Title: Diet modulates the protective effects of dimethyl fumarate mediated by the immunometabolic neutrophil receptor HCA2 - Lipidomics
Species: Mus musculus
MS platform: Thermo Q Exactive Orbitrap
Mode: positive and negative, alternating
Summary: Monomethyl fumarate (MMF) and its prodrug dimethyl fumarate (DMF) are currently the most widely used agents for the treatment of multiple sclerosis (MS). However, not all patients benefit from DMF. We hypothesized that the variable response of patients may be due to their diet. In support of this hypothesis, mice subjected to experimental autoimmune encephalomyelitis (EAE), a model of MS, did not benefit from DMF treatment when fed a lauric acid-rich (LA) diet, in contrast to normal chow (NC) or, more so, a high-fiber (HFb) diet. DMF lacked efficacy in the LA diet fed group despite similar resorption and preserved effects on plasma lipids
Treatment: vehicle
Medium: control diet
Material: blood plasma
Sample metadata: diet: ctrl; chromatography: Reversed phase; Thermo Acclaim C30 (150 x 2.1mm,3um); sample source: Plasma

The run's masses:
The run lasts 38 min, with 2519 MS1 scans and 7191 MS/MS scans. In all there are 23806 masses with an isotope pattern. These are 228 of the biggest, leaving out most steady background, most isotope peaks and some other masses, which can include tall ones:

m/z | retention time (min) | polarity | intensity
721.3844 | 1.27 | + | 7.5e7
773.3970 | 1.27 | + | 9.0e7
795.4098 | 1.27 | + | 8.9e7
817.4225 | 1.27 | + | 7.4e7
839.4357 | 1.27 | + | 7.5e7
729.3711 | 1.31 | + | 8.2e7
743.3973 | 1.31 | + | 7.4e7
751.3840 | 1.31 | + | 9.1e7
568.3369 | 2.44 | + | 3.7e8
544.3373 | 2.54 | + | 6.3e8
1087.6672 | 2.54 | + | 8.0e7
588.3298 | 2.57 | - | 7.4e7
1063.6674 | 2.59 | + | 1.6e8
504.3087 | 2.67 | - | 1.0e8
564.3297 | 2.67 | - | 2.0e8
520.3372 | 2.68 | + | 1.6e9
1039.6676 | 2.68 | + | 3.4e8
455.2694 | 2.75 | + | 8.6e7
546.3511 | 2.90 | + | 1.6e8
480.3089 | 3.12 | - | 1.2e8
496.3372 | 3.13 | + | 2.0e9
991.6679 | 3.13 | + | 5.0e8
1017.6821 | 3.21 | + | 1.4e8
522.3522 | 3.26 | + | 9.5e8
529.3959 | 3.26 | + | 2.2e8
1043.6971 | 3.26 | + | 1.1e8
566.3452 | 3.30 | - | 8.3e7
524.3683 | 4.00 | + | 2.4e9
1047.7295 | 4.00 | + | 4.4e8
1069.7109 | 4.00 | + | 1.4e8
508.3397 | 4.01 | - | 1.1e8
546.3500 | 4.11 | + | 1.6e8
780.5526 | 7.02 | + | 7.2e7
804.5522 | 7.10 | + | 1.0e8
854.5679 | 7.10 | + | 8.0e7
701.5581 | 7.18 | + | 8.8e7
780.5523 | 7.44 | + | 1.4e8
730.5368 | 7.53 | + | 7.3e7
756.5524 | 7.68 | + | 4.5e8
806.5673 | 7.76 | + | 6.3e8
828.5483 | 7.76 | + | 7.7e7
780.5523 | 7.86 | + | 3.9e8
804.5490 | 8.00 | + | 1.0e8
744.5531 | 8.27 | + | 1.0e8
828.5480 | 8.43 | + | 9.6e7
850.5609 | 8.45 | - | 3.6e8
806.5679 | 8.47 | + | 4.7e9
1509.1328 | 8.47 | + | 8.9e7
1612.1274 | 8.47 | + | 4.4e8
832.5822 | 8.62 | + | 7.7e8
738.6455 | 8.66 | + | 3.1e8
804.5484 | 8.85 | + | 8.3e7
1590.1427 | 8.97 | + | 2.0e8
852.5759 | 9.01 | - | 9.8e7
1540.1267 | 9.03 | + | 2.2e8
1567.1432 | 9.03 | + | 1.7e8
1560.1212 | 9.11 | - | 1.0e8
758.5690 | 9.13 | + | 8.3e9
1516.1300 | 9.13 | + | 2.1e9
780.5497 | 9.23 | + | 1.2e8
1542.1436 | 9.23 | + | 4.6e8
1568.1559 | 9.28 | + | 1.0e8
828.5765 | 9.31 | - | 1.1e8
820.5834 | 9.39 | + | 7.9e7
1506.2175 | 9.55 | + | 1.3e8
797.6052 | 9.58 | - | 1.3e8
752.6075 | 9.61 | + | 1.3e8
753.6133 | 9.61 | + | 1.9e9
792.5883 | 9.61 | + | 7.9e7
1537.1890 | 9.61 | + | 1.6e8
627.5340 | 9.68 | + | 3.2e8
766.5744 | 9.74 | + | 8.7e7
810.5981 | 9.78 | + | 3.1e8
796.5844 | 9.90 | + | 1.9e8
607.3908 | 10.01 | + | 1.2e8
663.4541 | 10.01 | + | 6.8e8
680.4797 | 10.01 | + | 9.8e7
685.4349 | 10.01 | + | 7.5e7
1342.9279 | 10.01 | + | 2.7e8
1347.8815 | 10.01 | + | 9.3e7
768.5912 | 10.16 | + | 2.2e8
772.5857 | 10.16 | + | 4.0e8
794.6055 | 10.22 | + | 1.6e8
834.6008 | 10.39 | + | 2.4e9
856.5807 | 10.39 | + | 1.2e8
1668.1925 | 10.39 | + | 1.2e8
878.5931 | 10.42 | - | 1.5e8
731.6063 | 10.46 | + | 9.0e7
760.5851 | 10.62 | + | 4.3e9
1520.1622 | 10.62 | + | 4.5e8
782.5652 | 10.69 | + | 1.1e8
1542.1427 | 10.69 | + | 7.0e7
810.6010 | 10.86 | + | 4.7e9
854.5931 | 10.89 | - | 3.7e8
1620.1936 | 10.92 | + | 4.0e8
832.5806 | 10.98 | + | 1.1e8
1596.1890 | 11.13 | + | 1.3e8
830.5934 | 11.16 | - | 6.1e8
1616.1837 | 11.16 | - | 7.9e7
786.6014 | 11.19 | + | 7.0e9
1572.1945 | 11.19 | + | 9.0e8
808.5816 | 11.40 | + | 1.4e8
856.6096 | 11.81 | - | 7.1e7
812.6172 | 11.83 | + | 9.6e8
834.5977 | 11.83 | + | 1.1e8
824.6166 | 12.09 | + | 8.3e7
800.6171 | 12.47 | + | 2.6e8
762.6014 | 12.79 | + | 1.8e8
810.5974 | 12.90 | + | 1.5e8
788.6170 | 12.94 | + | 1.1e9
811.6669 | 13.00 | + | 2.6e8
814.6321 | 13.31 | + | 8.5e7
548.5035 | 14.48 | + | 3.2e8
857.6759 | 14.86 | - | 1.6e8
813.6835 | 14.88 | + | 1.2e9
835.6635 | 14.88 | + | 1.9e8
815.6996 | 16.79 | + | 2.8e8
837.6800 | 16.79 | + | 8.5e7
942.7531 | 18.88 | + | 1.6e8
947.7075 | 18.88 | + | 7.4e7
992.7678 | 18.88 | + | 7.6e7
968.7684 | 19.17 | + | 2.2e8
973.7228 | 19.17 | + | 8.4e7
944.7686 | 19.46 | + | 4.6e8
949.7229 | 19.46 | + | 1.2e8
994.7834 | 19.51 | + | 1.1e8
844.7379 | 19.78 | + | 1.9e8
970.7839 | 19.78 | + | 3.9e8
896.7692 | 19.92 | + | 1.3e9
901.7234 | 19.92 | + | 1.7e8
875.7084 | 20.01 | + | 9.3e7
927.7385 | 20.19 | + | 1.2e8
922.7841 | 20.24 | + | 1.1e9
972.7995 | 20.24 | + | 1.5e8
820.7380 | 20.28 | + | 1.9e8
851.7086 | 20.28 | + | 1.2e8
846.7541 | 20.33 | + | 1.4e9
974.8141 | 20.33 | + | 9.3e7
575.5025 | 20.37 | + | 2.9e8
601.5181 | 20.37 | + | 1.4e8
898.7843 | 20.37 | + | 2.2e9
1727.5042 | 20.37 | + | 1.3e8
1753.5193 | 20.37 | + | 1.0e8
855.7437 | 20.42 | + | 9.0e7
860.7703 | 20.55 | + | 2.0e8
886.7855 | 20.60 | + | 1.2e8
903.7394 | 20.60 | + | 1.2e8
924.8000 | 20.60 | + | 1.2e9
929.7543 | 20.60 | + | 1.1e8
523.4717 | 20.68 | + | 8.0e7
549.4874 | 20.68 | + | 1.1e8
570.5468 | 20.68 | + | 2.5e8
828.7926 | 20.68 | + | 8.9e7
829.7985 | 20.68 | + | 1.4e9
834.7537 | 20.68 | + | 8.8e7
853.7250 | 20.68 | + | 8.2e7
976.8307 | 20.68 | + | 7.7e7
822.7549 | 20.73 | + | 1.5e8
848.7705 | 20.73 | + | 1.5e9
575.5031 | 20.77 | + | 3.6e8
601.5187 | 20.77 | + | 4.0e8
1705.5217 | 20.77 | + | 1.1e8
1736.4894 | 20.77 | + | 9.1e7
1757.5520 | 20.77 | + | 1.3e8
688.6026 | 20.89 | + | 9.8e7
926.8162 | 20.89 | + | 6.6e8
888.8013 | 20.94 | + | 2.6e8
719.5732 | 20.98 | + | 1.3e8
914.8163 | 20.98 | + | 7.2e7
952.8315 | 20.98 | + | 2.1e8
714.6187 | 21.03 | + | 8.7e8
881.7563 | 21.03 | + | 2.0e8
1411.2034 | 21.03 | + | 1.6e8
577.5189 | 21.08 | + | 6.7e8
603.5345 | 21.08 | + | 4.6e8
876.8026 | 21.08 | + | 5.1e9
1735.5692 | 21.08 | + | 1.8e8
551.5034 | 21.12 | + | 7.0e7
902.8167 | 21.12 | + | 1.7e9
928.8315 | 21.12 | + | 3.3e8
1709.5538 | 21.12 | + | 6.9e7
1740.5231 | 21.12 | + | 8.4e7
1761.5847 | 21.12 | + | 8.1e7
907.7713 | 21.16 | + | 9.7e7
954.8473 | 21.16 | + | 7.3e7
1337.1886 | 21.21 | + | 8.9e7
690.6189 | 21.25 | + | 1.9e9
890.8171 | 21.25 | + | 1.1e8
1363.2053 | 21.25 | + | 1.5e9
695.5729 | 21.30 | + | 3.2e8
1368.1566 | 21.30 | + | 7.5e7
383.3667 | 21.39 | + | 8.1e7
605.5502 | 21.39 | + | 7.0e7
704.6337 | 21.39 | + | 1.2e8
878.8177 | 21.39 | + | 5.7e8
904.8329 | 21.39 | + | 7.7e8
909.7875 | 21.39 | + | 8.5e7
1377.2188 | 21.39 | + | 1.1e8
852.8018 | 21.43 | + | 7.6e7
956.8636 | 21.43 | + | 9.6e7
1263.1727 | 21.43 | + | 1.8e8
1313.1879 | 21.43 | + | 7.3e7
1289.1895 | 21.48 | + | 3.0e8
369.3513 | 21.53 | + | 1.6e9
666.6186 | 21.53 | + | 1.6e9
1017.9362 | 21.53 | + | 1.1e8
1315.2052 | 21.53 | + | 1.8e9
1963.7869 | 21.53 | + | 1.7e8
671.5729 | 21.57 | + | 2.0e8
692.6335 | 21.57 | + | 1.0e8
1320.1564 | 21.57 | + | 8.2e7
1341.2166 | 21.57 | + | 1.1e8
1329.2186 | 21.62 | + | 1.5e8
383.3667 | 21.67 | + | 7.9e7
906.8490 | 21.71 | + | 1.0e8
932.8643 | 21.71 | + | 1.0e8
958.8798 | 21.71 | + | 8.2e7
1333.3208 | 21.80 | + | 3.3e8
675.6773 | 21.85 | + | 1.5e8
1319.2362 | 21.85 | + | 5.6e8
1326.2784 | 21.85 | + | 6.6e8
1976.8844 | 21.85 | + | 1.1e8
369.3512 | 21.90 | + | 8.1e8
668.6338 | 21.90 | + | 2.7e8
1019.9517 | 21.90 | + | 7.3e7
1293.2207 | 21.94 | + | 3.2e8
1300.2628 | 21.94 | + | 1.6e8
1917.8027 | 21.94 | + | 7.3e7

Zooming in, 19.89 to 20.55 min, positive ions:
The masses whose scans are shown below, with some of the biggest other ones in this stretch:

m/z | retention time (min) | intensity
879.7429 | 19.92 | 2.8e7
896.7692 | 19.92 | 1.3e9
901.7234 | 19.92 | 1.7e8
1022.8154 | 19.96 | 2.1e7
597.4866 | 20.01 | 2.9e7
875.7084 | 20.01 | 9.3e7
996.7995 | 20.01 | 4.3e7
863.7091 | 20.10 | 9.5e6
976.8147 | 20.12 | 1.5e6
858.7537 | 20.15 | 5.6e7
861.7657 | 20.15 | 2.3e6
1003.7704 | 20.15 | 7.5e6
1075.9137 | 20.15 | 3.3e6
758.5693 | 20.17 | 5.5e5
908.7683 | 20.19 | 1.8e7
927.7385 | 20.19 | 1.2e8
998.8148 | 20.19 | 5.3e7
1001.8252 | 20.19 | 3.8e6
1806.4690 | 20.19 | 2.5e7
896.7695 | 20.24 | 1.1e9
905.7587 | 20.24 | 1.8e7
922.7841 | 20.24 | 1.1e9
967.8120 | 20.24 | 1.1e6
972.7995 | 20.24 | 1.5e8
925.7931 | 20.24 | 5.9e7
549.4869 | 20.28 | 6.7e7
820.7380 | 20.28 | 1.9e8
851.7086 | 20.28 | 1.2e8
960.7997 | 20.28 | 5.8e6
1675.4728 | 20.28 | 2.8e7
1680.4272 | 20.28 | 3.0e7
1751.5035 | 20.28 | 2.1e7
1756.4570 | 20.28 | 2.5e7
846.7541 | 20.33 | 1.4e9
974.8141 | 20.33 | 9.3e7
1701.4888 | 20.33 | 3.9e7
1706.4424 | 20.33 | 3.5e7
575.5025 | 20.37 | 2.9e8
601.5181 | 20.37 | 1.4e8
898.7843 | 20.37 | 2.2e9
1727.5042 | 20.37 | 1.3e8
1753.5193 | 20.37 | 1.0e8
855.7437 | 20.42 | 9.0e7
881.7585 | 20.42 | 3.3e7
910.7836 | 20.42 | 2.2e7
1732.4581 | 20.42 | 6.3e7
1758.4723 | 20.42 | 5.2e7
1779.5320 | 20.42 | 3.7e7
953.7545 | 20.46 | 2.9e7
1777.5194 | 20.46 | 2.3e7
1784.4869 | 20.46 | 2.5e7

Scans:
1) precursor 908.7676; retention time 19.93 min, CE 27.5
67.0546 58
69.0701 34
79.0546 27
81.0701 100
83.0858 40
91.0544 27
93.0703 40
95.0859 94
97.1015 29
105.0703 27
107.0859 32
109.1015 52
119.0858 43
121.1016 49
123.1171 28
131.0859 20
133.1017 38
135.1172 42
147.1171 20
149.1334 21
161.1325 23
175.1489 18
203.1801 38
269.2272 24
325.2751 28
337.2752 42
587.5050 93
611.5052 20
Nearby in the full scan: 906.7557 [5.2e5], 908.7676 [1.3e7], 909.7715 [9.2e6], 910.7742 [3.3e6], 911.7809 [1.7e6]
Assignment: [M+NH4]+ of TG 55:7, C58H98O6 (rule-based lipid annotation).
Annotated peaks: 611.5052 C40H67O4+; 587.5050 C38H67O4+; 337.2752 C21H37O3+; 325.2751 C20H37O3+; 269.2272 C20H29+; 203.1801 C15H23+; 175.1489 C13H19+; 161.1325 C12H17+; 149.1334 C11H17+; 147.1171 C11H15+; 135.1172 C10H15+; 133.1017 C10H13+; 131.0859 C10H11+; 123.1171 C9H15+; 121.1016 C9H13+; 119.0858 C9H11+; 109.1015 C8H13+; 107.0859 C8H11+; 105.0703 C8H9+; 97.1015 C7H13+; 95.0859 C7H11+; 93.0703 C7H9+; 91.0544 C7H7+; 83.0858 C6H11+; 81.0701 C6H9+; 79.0546 C6H7+; 69.0701 C5H9+; 67.0546 C5H7+

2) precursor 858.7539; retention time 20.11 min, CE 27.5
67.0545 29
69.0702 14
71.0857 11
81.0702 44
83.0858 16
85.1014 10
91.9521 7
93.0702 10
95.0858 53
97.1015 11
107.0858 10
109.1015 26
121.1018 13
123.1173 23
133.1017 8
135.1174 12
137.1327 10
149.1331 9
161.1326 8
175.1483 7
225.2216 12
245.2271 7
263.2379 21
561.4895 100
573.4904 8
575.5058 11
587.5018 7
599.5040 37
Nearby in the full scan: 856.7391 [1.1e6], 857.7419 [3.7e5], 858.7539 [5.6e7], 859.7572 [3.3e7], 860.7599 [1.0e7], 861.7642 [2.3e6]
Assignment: triacylglycerol; TG 51:4; C54H96O6; [M+NH4]+.
Annotated peaks: 599.5040 C39H67O4+; 587.5018 C38H67O4+; 575.5058 C37H67O4+; 573.4904 C37H65O4+; 561.4895 C36H65O4+; 263.2379 C18H31O+; 245.2271 C18H29+; 225.2216 C15H29O+; 175.1483 C13H19+; 161.1326 C12H17+; 149.1331 C11H17+; 137.1327 C10H17+; 135.1174 C10H15+; 133.1017 C10H13+; 123.1173 C9H15+; 121.1018 C9H13+; 109.1015 C8H13+; 107.0858 C8H11+; 97.1015 C7H13+; 95.0858 C7H11+; 93.0702 C7H9+; 85.1014 C6H13+; 83.0858 C6H11+; 81.0702 C6H9+; 71.0857 C5H11+; 69.0702 C5H9+; 67.0545 C5H7+

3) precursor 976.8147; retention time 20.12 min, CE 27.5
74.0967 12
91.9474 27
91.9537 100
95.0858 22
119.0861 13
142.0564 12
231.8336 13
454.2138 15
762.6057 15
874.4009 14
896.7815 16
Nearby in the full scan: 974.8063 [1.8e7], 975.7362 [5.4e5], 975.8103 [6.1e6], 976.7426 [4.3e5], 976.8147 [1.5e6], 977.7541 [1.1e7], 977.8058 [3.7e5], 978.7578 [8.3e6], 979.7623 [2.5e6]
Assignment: Small ions: 119.0861 C9H11+, 95.0858 C7H11+, 74.0967 C4H12N+.

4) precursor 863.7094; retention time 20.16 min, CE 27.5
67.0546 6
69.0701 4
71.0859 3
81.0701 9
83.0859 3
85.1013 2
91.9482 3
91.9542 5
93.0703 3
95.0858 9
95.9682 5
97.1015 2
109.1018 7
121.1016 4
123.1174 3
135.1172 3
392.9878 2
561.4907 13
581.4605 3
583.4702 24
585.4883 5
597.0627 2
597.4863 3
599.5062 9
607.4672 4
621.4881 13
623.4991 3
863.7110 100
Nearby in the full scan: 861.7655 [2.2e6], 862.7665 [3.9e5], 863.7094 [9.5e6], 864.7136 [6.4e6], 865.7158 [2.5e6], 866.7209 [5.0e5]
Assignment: Elutes with scan 2, and the two masses fit one molecule, C54H96O6, as [M+NH4]+ there and [M+Na]+ here. The ion is then C54H96NaO6+.
Annotated peaks: 863.7110 C54H96NaO6+ precursor; 623.4991 C39H68NaO4+; 621.4881 C39H66NaO4+; 607.4672 C38H64NaO4+; 135.1172 C10H15+; 123.1174 C9H15+; 121.1016 C9H13+; 109.1018 C8H13+; 97.1015 C7H13+; 95.0858 C7H11+; 93.0703 C7H9+; 85.1013 C6H13+; 83.0859 C6H11+; 81.0701 C6H9+; 71.0859 C5H11+; 69.0701 C5H9+; 67.0546 C5H7+

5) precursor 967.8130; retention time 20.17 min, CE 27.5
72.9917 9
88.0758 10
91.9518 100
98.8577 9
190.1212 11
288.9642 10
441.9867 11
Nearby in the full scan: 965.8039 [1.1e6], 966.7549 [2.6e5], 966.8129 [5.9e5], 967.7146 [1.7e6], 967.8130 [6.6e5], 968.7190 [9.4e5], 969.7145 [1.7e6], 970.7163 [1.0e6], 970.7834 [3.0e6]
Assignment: Small ions: 88.0758 C4H10NO+, 72.9917 C2HO3+. The spectrum may be mixed.

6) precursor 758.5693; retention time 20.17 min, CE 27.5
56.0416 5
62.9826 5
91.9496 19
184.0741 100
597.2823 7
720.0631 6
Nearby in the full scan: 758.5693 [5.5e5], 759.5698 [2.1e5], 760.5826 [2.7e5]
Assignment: phosphatidylcholine; PC 34:2; C42H80NO8P; [M+H]+.
Annotated peaks: 184.0741 C5H15NO4P+

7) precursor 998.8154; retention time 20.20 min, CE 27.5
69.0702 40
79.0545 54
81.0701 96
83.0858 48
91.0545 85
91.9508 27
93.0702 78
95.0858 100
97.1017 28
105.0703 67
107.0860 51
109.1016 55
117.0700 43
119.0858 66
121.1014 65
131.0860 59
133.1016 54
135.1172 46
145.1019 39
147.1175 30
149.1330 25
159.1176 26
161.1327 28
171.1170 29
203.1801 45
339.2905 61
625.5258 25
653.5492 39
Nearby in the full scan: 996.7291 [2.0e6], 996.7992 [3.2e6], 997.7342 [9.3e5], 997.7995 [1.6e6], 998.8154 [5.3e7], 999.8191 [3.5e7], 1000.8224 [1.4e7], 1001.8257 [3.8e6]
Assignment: Ion formula C65H108NO6+; adduct and structure open. (p = 0.99). Likely class: Glycerolipids.
Annotated peaks: 653.5492 C43H73O4+; 339.2905 C21H39O3+; 203.1801 C15H23+; 171.1170 C13H15+; 161.1327 C12H17+; 159.1176 C12H15+; 149.1330 C11H17+; 147.1175 C11H15+; 145.1019 C11H13+; 135.1172 C10H15+; 133.1016 C10H13+; 131.0860 C10H11+; 121.1014 C9H13+; 119.0858 C9H11+; 117.0700 C9H9+; 109.1016 C8H13+; 107.0860 C8H11+; 105.0703 C8H9+; 97.1017 C7H13+; 95.0858 C7H11+; 93.0702 C7H9+; 91.0545 C7H7+; 83.0858 C6H11+; 81.0701 C6H9+; 79.0545 C6H7+; 69.0702 C5H9+

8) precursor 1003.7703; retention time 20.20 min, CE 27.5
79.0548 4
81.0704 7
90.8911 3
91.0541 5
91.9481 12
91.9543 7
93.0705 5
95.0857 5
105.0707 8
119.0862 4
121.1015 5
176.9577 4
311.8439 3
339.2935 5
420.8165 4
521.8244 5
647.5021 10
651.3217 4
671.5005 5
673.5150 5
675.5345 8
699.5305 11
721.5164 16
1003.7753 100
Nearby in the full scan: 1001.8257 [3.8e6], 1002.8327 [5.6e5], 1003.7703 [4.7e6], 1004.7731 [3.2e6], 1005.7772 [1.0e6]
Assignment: Best ion formula, uncertain: C65H104NaO6+.
Annotated peaks: 1003.7753 C65H104NaO6+ precursor; 699.5305 C45H72NaO4+; 673.5150 C43H70NaO4+; 121.1015 C9H13+; 119.0862 C9H11+; 105.0707 C8H9+; 95.0857 C7H11+; 93.0705 C7H9+; 91.0541 C7H7+; 81.0704 C6H9+; 79.0548 C6H7+

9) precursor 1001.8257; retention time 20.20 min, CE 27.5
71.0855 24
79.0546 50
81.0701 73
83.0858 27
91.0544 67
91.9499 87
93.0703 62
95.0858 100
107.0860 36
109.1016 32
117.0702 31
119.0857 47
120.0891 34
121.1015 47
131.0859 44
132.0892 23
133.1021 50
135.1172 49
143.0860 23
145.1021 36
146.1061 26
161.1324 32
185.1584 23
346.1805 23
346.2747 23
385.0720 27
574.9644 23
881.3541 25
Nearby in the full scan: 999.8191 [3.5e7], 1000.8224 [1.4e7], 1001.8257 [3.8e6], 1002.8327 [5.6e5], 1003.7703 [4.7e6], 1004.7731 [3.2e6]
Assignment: Best ion formula, uncertain: C64H109N2O6+. This ion alone may not settle the call. (p = 0.67).
Annotated peaks: 346.2747 C22H36NO2+; 346.1805 C23H24NO2+; 161.1324 C12H17+; 145.1021 C11H13+; 143.0860 C11H11+; 135.1172 C10H15+; 133.1021 C10H13+; 131.0859 C10H11+; 121.1015 C9H13+; 119.0857 C9H11+; 117.0702 C9H9+; 109.1016 C8H13+; 107.0860 C8H11+; 95.0858 C7H11+; 93.0703 C7H9+; 91.0544 C7H7+; 83.0858 C6H11+; 81.0701 C6H9+; 79.0546 C6H7+; 71.0855 C5H11+

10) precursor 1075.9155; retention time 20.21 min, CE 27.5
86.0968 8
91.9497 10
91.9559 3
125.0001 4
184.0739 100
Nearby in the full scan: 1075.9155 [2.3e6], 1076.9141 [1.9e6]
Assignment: [M+H]+ of C65H123N2O7P; a weak lead is CCCCCC=CCC=CCCCCCCCCCCCC(=O)NC(COP(=O)([O-])OCC[N+](C)(C)C)C(C=CCCCCCCCCCCCCC)OC(=O)CCCCCCCCCC=CCCCCCCCC or something close to it. (p = 0.51).
Annotated peaks: 184.0739 C5H15NO4P+; 125.0001 C2H6O4P+; 86.0968 C5H12N+

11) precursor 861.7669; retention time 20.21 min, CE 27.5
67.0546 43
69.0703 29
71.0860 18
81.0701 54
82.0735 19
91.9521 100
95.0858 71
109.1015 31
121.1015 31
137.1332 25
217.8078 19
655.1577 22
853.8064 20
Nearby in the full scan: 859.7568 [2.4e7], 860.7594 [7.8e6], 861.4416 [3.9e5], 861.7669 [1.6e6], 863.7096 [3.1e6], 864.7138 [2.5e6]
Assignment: Best ion formula, uncertain: C53H101N2O6+. This ion alone may not settle the call. (p = 0.63).
Annotated peaks: 137.1332 C10H17+; 121.1015 C9H13+; 109.1015 C8H13+; 95.0858 C7H11+; 81.0701 C6H9+; 71.0860 C5H11+; 69.0703 C5H9+; 67.0546 C5H7+

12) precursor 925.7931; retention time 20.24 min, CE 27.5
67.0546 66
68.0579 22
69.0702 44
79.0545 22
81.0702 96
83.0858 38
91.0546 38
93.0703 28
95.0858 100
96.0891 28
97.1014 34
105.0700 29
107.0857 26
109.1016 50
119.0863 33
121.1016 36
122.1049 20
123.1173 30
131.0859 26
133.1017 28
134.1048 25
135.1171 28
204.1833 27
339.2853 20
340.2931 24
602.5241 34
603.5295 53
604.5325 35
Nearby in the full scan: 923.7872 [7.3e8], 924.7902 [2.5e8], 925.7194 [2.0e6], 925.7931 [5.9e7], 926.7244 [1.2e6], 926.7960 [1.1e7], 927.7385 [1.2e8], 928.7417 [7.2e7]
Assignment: Ion formula C58H105N2O6+; adduct and structure open. This ion alone may not settle the call. (p = 0.92).
Annotated peaks: 604.5325 C38H70NO4+; 603.5295 C34H71N2O6+; 135.1171 C10H15+; 133.1017 C10H13+; 131.0859 C10H11+; 123.1173 C9H15+; 121.1016 C9H13+; 119.0863 C9H11+; 109.1016 C8H13+; 107.0857 C8H11+; 105.0700 C8H9+; 97.1014 C7H13+; 95.0858 C7H11+; 93.0703 C7H9+; 91.0546 C7H7+; 83.0858 C6H11+; 81.0702 C6H9+; 79.0545 C6H7+; 69.0702 C5H9+; 67.0546 C5H7+

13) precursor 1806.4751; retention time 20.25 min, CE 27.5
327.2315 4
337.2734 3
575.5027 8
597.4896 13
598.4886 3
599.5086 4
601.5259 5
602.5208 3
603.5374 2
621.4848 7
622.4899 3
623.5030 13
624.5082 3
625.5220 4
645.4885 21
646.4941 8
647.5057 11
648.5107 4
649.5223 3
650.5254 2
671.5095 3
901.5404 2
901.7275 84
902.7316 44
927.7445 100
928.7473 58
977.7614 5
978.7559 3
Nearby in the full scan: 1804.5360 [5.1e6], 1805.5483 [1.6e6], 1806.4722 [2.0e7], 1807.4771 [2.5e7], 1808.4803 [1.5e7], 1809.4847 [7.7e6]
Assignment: Ion formula C118H197O12+; adduct and structure open. This ion alone may not settle the call. Much of the strong signal is not assigned to this ion.

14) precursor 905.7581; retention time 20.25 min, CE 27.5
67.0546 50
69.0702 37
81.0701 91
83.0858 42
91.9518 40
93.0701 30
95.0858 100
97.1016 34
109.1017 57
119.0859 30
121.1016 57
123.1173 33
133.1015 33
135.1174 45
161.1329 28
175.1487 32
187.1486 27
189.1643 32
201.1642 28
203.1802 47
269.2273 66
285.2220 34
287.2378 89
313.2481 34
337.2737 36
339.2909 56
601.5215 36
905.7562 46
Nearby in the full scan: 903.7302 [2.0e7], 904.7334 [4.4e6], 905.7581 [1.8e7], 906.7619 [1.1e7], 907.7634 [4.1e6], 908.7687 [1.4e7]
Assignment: Best ion formula, uncertain: C59H101O6+.
Annotated peaks: 905.7562 C59H101O6+ precursor; 601.5215 C39H69O4+; 339.2909 C21H39O3+; 337.2737 C21H37O3+; 287.2378 C20H31O+; 285.2220 C20H29O+; 269.2273 C20H29+; 203.1802 C15H23+; 201.1642 C15H21+; 189.1643 C14H21+; 187.1486 C14H19+; 175.1487 C13H19+; 161.1329 C12H17+; 135.1174 C10H15+; 133.1015 C10H13+; 123.1173 C9H15+; 121.1016 C9H13+; 119.0859 C9H11+; 109.1017 C8H13+; 97.1016 C7H13+; 95.0858 C7H11+; 93.0701 C7H9+; 83.0858 C6H11+; 81.0701 C6H9+; 69.0702 C5H9+; 67.0546 C5H7+

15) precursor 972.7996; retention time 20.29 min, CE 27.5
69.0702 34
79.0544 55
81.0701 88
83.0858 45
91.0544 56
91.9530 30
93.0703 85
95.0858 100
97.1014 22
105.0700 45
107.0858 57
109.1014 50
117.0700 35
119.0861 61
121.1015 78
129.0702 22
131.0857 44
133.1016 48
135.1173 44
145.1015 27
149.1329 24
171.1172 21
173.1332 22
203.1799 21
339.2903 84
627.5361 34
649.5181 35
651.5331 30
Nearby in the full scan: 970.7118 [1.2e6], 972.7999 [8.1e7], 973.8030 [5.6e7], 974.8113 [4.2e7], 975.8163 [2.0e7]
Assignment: [M+NH4]+ of TG 60:10, C63H102O6 (rule-based lipid annotation).
Annotated peaks: 651.5331 C43H71O4+; 649.5181 C43H69O4+; 627.5361 C41H71O4+; 339.2903 C21H39O3+; 203.1799 C15H23+; 173.1332 C13H17+; 171.1172 C13H15+; 149.1329 C11H17+; 145.1015 C11H13+; 135.1173 C10H15+; 133.1016 C10H13+; 131.0857 C10H11+; 129.0702 C10H9+; 121.1015 C9H13+; 119.0861 C9H11+; 117.0700 C9H9+; 109.1014 C8H13+; 107.0858 C8H11+; 105.0700 C8H9+; 97.1014 C7H13+; 95.0858 C7H11+; 93.0703 C7H9+; 91.0544 C7H7+; 83.0858 C6H11+; 81.0701 C6H9+; 79.0544 C6H7+; 69.0702 C5H9+

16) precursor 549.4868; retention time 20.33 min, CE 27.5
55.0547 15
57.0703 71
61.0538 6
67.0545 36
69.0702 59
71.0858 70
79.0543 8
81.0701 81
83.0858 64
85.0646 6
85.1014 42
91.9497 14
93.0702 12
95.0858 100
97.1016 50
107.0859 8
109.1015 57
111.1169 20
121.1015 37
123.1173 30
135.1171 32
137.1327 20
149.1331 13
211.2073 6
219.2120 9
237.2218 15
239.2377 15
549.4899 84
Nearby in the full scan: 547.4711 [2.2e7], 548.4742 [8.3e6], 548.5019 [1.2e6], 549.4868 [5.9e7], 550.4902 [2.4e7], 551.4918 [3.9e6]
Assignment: Ion formula C35H65O4+; adduct and structure open. (p = 1.00). Likely class: Glycerolipids.
Annotated peaks: 549.4899 C35H65O4+ precursor; 239.2377 C16H31O+; 237.2218 C16H29O+; 219.2120 C16H27+; 211.2073 C14H27O+; 149.1331 C11H17+; 137.1327 C10H17+; 135.1171 C10H15+; 123.1173 C9H15+; 121.1015 C9H13+; 111.1169 C8H15+; 109.1015 C8H13+; 107.0859 C8H11+; 97.1016 C7H13+; 95.0858 C7H11+; 93.0702 C7H9+; 85.1014 C6H13+; 85.0646 C5H9O+; 83.0858 C6H11+; 81.0701 C6H9+; 79.0543 C6H7+; 71.0858 C5H11+; 69.0702 C5H9+; 67.0545 C5H7+; 57.0703 C4H9+; 55.0547 C4H7+

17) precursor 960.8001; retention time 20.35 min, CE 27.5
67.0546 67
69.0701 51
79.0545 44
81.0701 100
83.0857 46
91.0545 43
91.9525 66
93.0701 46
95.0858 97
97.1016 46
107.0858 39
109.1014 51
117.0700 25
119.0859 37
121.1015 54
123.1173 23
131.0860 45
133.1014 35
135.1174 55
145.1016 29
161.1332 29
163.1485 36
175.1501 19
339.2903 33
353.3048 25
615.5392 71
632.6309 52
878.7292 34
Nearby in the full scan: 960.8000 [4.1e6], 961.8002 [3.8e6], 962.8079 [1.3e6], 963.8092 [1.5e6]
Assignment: Ion formula C62H106NO6+; adduct and structure open. (p = 0.99). Likely class: Glycerolipids.
Annotated peaks: 878.7292 C56H96NO6+ loss of C6H10; 632.6309 C46H80+•; 615.5392 C40H71O4+; 353.3048 C22H41O3+; 339.2903 C21H39O3+; 163.1485 C12H19+; 161.1332 C12H17+; 145.1016 C11H13+; 135.1174 C10H15+; 133.1014 C10H13+; 131.0860 C10H11+; 123.1173 C9H15+; 121.1015 C9H13+; 119.0859 C9H11+; 117.0700 C9H9+; 109.1014 C8H13+; 107.0858 C8H11+; 97.1016 C7H13+; 95.0858 C7H11+; 93.0701 C7H9+; 91.0545 C7H7+; 83.0857 C6H11+; 81.0701 C6H9+; 79.0545 C6H7+; 69.0701 C5H9+; 67.0546 C5H7+

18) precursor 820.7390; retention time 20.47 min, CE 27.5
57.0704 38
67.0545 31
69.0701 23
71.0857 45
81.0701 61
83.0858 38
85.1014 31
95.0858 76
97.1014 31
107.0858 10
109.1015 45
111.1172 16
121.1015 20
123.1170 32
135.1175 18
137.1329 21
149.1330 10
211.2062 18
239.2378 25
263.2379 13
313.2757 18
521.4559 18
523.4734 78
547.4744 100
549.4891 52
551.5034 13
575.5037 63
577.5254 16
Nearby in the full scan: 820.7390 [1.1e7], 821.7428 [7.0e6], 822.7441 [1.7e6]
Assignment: Lipid: TG 48:2 (C51H94O6, [M+NH4]+).
Annotated peaks: 577.5254 C37H69O4+; 575.5037 C37H67O4+; 551.5034 C35H67O4+; 549.4891 C35H65O4+; 547.4744 C35H63O4+; 523.4734 C33H63O4+; 521.4559 C33H61O4+; 313.2757 C19H37O3+; 263.2379 C18H31O+; 239.2378 C16H31O+; 211.2062 C14H27O+; 149.1330 C11H17+; 137.1329 C10H17+; 135.1175 C10H15+; 123.1170 C9H15+; 121.1015 C9H13+; 111.1172 C8H15+; 109.1015 C8H13+; 107.0858 C8H11+; 97.1014 C7H13+; 95.0858 C7H11+; 85.1014 C6H13+; 83.0858 C6H11+; 81.0701 C6H9+; 71.0857 C5H11+; 69.0701 C5H9+; 67.0545 C5H7+; 57.0704 C4H9+

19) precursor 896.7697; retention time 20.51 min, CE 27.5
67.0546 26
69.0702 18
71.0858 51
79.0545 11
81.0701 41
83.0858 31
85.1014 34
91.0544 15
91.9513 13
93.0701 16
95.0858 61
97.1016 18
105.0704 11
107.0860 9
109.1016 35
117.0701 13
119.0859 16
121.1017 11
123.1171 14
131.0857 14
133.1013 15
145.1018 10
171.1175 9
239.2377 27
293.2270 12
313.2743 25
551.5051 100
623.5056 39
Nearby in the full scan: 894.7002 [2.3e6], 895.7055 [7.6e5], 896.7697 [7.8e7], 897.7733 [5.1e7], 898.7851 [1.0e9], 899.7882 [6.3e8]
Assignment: Level 3: TG 54:6 | C57H98O6 | [M+NH4]+.
Annotated peaks: 623.5056 C41H67O4+; 551.5051 C35H67O4+; 313.2743 C19H37O3+; 293.2270 C22H29+; 239.2377 C16H31O+; 171.1175 C13H15+; 145.1018 C11H13+; 133.1013 C10H13+; 131.0857 C10H11+; 123.1171 C9H15+; 121.1017 C9H13+; 119.0859 C9H11+; 117.0701 C9H9+; 109.1016 C8H13+; 107.0860 C8H11+; 105.0704 C8H9+; 97.1016 C7H13+; 95.0858 C7H11+; 93.0701 C7H9+; 91.0544 C7H7+; 85.1014 C6H13+; 83.0858 C6H11+; 81.0701 C6H9+; 79.0545 C6H7+; 71.0858 C5H11+; 69.0702 C5H9+; 67.0546 C5H7+

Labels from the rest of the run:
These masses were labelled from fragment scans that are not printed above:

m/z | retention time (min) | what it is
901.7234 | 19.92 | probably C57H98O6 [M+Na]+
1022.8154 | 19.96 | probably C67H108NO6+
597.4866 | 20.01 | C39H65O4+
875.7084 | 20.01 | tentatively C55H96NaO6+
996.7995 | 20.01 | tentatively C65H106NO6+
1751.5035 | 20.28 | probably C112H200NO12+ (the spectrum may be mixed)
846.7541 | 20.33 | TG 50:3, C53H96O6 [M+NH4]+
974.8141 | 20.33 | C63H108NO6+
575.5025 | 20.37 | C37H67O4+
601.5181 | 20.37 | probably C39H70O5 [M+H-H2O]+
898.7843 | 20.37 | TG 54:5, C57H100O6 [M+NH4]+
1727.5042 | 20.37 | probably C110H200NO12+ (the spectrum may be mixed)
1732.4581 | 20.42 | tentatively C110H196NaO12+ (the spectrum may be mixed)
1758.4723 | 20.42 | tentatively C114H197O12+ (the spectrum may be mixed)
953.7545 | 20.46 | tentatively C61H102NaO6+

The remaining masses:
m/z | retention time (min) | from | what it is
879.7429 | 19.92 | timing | probably [M+H]+ of the molecule that gives 901.7234 (C57H98O6)
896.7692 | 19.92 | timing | probably [M+NH4]+ of the molecule that gives 901.7234 (C57H98O6)
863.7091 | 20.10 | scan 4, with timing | probably [M+Na]+ of the molecule that gives 858.7537 (TG 51:4)
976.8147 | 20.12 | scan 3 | unassigned
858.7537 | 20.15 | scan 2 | TG 51:4, C54H96O6 [M+NH4]+
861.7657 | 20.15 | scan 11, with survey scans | probably an isotope peak of 858.7537, and not the ion that its scan alone suggests
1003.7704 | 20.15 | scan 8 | tentatively C65H104NaO6+
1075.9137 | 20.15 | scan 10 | tentatively CCCCCC=CCC=CCCCCCCCCCCCC(=O)NC(COP(=O)([O-])OCC[N+](C)(C)C)C(C=CCCCCCCCCCCCCC)OC(=O)CCCCCCCCCC=CCCCCCCCC or an isomer, C65H123N2O7P [M+H]+
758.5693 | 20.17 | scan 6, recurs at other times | PC 34:2, C42H80NO8P [M+H]+ (perhaps background, or a peak's tail)
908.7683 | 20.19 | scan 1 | TG 55:7, C58H98O6 [M+NH4]+
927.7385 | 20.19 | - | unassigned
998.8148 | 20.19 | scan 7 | C65H108NO6+
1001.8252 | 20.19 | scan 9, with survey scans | probably an isotope peak of 998.8148, and not the ion that its scan alone suggests
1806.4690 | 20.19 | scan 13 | probably C118H197O12+ (the spectrum may be mixed)
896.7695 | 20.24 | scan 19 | TG 54:6, C57H98O6 [M+NH4]+
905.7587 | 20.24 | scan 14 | tentatively C59H101O6+
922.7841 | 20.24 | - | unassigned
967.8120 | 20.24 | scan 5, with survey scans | probably an isotope peak of 966.8120
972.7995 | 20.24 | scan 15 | TG 60:10, C63H102O6 [M+NH4]+
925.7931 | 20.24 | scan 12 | probably C58H105N2O6+
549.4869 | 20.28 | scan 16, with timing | C35H65O4+, probably an in-source fragment of the molecule that gives 820.7380 (TG 48:2)
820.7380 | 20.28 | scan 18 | TG 48:2, C51H94O6 [M+NH4]+
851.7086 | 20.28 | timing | probably [M+Na]+ of the molecule that gives 846.7541 (TG 50:3)
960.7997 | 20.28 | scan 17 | C62H106NO6+
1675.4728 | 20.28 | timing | probably [2M+NH4]+ of the molecule that gives 846.7541 (TG 50:3)
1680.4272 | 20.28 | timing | probably [2M+Na]+ of the molecule that gives 846.7541 (TG 50:3)
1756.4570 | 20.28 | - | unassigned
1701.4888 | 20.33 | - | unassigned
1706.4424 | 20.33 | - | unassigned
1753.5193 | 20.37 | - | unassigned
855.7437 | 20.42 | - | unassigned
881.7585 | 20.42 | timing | probably [M+H]+ of the molecule that gives 898.7843 (TG 54:5)
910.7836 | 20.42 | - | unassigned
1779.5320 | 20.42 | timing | probably [2M+NH4]+ of the molecule that gives 898.7843 (TG 54:5)
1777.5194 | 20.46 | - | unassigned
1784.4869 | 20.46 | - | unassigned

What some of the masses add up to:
- At 19.92 min, 3 masses probably come from one molecule, C57H98O6: 901.7234 [M+Na]+, 879.7429 [M+H]+ and 896.7692 [M+NH4]+.
- At 20.15 min, 2 masses probably come from one molecule, TG 51:4 (C54H96O6): 858.7537 [M+NH4]+ and 863.7091 [M+Na]+.
- At 20.28 min, 2 masses probably come from one molecule, TG 48:2 (C51H94O6): 820.7380 [M+NH4]+ and 549.4869 fragment.
- At 20.33 min, 4 masses probably come from one molecule, TG 50:3 (C53H96O6): 846.7541 [M+NH4]+, 851.7086 [M+Na]+, 1680.4272 [2M+Na]+ and 1675.4728 [2M+NH4]+.
- At 20.37 min, 3 masses probably come from one molecule, TG 54:5 (C57H100O6): 898.7843 [M+NH4]+, 881.7585 [M+H]+ and 1779.5320 [2M+NH4]+.